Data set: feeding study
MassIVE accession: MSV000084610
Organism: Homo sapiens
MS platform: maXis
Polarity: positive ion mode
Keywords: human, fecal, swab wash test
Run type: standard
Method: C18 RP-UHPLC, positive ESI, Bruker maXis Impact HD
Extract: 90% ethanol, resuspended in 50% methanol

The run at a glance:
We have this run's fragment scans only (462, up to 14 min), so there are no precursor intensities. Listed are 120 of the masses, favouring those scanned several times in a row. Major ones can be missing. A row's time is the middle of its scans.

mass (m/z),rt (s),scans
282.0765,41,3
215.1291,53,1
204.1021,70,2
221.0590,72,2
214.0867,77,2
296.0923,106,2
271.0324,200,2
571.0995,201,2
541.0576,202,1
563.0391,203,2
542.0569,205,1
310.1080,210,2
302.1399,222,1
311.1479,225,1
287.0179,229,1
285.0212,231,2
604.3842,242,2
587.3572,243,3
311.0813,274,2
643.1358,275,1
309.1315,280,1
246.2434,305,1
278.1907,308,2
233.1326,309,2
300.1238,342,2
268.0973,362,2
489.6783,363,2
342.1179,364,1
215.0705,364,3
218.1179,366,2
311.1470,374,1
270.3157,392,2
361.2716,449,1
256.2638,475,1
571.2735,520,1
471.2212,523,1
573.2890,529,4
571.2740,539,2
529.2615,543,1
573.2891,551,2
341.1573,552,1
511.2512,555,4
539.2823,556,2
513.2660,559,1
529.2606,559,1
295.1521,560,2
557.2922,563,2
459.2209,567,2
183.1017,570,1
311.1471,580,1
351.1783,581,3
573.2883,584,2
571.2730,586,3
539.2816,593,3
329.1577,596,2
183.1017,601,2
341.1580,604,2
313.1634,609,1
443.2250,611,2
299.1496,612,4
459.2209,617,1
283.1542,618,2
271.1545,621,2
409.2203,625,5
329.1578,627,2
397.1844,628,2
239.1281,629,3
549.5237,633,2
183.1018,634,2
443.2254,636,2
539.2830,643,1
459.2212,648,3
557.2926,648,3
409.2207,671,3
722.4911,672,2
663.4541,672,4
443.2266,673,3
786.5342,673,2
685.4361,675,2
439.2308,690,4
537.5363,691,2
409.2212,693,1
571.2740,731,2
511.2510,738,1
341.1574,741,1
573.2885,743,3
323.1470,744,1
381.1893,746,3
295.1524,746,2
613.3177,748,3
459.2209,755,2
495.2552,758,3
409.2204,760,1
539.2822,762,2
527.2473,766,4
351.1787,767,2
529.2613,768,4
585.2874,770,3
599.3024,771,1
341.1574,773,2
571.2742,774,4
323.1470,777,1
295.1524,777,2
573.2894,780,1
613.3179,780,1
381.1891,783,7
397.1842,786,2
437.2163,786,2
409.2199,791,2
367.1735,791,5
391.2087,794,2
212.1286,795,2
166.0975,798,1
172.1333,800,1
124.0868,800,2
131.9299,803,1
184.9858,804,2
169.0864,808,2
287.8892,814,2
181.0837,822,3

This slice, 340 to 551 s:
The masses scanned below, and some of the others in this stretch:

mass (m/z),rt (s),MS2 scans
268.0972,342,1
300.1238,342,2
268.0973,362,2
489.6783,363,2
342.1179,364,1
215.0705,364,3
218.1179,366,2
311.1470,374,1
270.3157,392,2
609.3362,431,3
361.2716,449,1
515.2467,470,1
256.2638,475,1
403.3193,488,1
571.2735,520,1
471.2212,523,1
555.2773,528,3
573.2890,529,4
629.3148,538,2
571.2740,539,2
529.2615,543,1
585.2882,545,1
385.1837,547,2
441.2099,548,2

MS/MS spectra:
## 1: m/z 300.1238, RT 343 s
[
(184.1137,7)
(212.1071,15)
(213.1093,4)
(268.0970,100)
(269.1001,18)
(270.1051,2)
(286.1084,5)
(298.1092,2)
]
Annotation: Ion C17H18NO4+, likely [M+H]+ of C17H17NO4; structure open. Confidence 1.00. Class: Coumarins and derivatives.
Annotated peaks:
286.1084 = C16H16NO4+
268.0970 = C16H14NO3+
212.1071 = C14H14NO+
184.1137 = C13H14N+
Structure candidates for C17H17NO4 [M+H]+, most likely first:
COC(=O)c1cc2cc3c4c(c2oc1=O)CCCN4CCC3 (in silico), p=20%
not listed, p=80%

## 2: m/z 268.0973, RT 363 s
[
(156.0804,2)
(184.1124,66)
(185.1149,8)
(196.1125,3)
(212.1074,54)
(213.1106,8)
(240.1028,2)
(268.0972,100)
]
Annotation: Composition C16H14NO3+; not identified further. Confidence 0.99. Class: Coumarins and derivatives.
Annotated peaks:
268.0972 = C16H14NO3+ precursor
212.1074 = C14H14NO+
196.1125 = C14H14N+
184.1124 = C13H14N+

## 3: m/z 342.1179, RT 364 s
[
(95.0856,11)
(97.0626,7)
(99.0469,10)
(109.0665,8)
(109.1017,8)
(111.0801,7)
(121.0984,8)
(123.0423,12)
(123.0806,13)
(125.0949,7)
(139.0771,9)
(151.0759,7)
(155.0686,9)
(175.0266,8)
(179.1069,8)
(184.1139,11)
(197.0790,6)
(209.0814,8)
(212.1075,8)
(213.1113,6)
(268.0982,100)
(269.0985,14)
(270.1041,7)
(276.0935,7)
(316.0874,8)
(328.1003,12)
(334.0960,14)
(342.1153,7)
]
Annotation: Small ions: 109.1017 C8H13+. No formula scored well. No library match.

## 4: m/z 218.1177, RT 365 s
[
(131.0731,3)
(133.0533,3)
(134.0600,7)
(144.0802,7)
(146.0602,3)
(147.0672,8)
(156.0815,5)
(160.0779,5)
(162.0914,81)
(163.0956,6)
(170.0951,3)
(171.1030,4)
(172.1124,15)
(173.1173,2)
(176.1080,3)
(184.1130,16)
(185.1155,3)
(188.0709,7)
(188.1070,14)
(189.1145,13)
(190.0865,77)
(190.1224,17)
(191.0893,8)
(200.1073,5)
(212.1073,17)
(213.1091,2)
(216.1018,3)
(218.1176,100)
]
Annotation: Composition C13H16NO2+; not identified further. Confidence 1.00.
Annotated peaks:
218.1176 = C13H16NO2+ precursor
200.1073 = C13H14NO+
190.1224 = C12H16NO+
190.0865 = C11H12NO2+
188.1070 = C12H14NO+
188.0709 = C11H10NO2+
172.1124 = C12H14N+
162.0914 = C10H12NO+
156.0815 = C11H10N+
144.0802 = C10H10N+
134.0600 = C8H8NO+

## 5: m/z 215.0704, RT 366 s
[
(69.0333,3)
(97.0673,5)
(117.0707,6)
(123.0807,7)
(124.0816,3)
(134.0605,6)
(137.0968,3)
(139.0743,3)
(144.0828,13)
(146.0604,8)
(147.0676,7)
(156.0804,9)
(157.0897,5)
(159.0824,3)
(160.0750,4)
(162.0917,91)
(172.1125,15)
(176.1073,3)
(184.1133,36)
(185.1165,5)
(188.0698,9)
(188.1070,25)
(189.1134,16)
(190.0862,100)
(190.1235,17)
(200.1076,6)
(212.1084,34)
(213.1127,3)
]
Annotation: Likely calcium adduct ion: CaC8H14N3Na+. Confidence 0.51.

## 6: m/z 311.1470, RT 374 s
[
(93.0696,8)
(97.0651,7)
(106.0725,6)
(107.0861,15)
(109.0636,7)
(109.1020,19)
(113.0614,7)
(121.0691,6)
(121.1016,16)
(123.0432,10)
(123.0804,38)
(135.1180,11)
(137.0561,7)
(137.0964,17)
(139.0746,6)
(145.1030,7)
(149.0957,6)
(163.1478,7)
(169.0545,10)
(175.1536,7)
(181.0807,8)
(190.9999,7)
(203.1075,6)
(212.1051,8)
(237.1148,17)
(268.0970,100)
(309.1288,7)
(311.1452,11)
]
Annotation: Best ion formula, uncertain: C14H24NaO6+. The call may need more than this one scan. Confidence 0.67.
Annotated peaks:
311.1452 = C14H24NaO6+ precursor
203.1075 = C13H15O2+
163.1478 = C12H19+
149.0957 = C10H13O+
135.1180 = C10H15+
113.0614 = C6H9O2+
109.1020 = C8H13+
107.0861 = C8H11+
97.0651 = C6H9O+
93.0696 = C7H9+

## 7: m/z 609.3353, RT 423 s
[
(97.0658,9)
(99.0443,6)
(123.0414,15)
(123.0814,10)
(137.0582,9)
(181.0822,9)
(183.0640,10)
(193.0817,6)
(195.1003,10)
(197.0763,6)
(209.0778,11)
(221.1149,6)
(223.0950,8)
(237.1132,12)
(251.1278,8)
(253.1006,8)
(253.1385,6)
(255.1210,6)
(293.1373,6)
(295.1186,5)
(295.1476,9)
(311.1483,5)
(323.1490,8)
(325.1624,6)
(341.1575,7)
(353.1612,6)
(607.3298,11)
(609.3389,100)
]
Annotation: No formula scored well. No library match.

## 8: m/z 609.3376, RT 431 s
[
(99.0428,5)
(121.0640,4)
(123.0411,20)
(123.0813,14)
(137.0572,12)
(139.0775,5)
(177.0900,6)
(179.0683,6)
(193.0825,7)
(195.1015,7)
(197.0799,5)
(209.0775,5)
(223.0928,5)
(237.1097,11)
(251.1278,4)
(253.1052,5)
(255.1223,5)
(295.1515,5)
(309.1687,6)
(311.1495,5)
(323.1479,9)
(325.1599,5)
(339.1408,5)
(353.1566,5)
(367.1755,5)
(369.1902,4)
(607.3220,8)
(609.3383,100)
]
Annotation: Ranked ion formulas (unconfirmed): C31H49N2O10+ 0.08. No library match.

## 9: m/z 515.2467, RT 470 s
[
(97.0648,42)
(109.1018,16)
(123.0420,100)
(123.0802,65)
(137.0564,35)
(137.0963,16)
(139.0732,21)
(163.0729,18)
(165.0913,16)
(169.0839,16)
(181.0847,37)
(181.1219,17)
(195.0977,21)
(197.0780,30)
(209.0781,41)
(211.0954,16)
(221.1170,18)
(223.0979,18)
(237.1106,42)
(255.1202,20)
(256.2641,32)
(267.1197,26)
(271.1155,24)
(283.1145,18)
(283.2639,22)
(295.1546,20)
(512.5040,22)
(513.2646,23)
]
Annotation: Best ion formula, uncertain: C21H35N6O9+. The call may need more than this one scan. Confidence 0.70.
Annotated peaks:
221.1170 = C13H17O3+
181.1219 = C11H17O2+
165.0913 = C10H13O2+
109.1018 = C8H13+
97.0648 = C6H9O+

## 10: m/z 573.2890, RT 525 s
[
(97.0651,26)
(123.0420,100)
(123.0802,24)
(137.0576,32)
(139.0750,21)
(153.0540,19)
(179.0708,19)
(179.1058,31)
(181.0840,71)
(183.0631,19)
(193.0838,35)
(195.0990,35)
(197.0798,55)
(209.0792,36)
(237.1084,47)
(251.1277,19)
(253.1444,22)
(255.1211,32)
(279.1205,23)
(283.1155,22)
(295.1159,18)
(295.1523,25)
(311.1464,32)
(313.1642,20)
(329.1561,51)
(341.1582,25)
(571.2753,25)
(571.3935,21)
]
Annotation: Ranked ion formulas (unconfirmed): C26H46NaO12+ 0.12. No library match.

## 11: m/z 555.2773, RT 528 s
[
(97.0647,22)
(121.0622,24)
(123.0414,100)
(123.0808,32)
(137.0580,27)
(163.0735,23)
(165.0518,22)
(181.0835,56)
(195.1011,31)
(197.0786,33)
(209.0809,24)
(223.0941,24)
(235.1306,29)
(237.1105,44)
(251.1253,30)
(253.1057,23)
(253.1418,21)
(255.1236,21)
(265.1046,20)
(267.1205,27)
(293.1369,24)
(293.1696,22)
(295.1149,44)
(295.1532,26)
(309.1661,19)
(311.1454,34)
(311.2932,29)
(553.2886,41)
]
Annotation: Ranked ion formulas (unconfirmed): C26H44NaO11+ 0.09. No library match.

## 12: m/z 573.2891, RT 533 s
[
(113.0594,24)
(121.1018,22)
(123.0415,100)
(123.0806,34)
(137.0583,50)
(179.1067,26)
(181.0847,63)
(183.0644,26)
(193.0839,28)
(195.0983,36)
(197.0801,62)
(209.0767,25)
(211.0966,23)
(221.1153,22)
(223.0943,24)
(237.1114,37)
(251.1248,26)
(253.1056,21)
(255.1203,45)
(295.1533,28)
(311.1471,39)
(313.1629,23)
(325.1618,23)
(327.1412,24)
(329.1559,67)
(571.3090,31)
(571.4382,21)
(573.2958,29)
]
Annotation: Ranked ion formulas (unconfirmed): C26H46NaO12+ 0.10. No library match.

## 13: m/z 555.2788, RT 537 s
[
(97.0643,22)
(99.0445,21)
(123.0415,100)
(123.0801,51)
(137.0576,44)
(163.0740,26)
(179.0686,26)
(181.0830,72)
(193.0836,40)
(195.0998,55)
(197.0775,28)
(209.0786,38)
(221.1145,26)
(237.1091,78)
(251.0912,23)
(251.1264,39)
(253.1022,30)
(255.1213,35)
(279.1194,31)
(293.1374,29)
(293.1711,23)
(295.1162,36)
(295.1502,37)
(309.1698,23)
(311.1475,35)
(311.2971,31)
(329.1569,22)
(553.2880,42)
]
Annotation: Ranked ion formulas (unconfirmed): C26H44NaO11+ 0.11. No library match.

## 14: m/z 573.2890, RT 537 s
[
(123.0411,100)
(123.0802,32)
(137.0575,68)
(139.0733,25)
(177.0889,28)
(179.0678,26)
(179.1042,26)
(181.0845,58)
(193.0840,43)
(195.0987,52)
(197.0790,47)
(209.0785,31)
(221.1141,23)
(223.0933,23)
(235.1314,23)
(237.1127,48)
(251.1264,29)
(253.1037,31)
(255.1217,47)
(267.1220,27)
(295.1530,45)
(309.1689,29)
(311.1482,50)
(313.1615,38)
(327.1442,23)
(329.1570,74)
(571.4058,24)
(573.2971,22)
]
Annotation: Ranked ion formulas (unconfirmed): C26H46NaO12+ 0.11. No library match.

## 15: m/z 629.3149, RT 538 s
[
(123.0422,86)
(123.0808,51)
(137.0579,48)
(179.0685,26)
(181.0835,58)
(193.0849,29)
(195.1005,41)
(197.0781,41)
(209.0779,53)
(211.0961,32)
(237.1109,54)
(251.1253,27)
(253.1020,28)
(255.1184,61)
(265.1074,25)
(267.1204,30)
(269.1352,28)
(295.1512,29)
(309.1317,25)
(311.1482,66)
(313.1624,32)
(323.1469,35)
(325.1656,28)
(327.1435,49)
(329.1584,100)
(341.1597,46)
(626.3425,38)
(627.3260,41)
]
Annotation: Ranked ion formulas (unconfirmed): C29H50NaO13+ 0.08. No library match.

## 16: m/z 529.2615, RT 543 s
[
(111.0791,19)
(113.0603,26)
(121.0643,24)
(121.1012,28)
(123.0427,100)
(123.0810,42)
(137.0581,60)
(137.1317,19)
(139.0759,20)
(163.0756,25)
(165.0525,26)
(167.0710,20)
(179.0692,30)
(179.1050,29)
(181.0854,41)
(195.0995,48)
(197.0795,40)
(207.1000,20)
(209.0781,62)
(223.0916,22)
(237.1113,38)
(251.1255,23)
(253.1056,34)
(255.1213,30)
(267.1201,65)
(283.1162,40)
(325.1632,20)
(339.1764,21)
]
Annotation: Ranked ion formulas (unconfirmed): C24H42NaO11+ 0.13. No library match.

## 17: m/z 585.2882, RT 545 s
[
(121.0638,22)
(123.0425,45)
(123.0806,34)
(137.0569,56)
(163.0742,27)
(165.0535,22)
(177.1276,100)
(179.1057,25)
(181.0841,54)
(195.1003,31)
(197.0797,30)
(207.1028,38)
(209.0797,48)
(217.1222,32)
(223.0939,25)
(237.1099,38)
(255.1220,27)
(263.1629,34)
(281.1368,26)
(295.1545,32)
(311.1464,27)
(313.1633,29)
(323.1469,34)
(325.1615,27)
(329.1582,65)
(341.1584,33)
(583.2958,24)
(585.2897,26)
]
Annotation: Ranked ion formulas (unconfirmed): C27H46NaO12+ 0.12. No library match.

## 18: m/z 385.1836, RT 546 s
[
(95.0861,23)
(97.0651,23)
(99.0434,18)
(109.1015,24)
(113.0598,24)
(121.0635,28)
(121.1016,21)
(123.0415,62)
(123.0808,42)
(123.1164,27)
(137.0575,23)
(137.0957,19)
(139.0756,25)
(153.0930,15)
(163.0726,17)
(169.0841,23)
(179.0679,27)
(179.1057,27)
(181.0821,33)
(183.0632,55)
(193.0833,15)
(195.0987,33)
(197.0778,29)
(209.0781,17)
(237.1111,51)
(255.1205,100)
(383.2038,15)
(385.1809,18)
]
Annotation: Small ions: 109.1015 C8H13+, 95.0861 C7H11+. Ranked ion formulas (unconfirmed): C17H30NaO8+ 0.13. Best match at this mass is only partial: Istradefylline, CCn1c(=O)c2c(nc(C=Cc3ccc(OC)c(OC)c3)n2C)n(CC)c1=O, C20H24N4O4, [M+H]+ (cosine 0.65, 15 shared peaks).

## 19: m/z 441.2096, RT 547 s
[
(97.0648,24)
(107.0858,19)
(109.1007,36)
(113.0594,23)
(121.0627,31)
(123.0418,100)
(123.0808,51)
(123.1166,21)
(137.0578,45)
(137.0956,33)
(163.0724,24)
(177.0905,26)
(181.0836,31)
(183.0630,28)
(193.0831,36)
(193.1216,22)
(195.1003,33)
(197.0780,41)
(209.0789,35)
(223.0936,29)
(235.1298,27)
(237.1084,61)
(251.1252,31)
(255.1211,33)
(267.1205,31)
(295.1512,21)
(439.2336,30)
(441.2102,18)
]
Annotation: Small ions: 107.0858 C8H11+. Ranked ion formulas (unconfirmed): C20H34NaO9+ 0.11. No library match.

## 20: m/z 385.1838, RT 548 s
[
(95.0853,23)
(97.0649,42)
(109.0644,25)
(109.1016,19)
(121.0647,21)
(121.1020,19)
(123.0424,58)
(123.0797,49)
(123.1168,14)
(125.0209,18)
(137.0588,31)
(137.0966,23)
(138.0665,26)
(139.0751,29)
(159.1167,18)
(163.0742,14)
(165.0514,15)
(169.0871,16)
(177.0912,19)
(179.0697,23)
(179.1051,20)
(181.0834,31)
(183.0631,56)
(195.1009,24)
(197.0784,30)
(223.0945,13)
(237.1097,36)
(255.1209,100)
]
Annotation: Small ions: 109.1016 C8H13+. No formula scored well. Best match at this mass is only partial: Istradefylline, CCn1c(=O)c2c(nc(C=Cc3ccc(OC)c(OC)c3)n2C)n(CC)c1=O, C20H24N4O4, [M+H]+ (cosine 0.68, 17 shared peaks).

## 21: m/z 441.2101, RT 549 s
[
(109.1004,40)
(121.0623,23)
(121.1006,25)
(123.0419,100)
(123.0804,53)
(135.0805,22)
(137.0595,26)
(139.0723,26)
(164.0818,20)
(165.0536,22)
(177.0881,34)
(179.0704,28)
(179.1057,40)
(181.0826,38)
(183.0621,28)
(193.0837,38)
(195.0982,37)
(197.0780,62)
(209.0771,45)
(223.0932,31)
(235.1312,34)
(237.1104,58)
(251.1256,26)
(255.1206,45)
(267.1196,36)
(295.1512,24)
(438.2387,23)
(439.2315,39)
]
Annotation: Ranked ion formulas (unconfirmed): C20H34NaO9+ 0.12. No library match.

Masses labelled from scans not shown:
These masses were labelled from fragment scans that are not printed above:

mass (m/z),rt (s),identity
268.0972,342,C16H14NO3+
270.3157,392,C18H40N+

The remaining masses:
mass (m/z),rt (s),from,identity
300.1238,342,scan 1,probably C17H17NO4 [M+H]+
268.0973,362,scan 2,C16H14NO3+
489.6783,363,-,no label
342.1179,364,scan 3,no label
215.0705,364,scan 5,probably a calcium adduct ion
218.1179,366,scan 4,C13H16NO2+
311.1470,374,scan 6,tentatively C14H24NaO6+
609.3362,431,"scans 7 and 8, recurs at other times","no label (perhaps background, or a peak's tail)"
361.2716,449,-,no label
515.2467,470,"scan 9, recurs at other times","tentatively C21H35N6O9+ (perhaps background, or a peak's tail)"
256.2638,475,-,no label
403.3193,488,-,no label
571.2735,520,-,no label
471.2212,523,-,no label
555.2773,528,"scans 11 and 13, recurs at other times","no label (perhaps background, or a peak's tail)"
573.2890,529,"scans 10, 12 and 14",no label
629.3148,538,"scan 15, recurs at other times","no label (perhaps background, or a peak's tail)"
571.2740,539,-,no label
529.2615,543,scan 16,no label
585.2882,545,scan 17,no label
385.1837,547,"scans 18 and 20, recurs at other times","no label (perhaps background, or a peak's tail)"
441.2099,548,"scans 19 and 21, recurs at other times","no label (perhaps background, or a peak's tail)"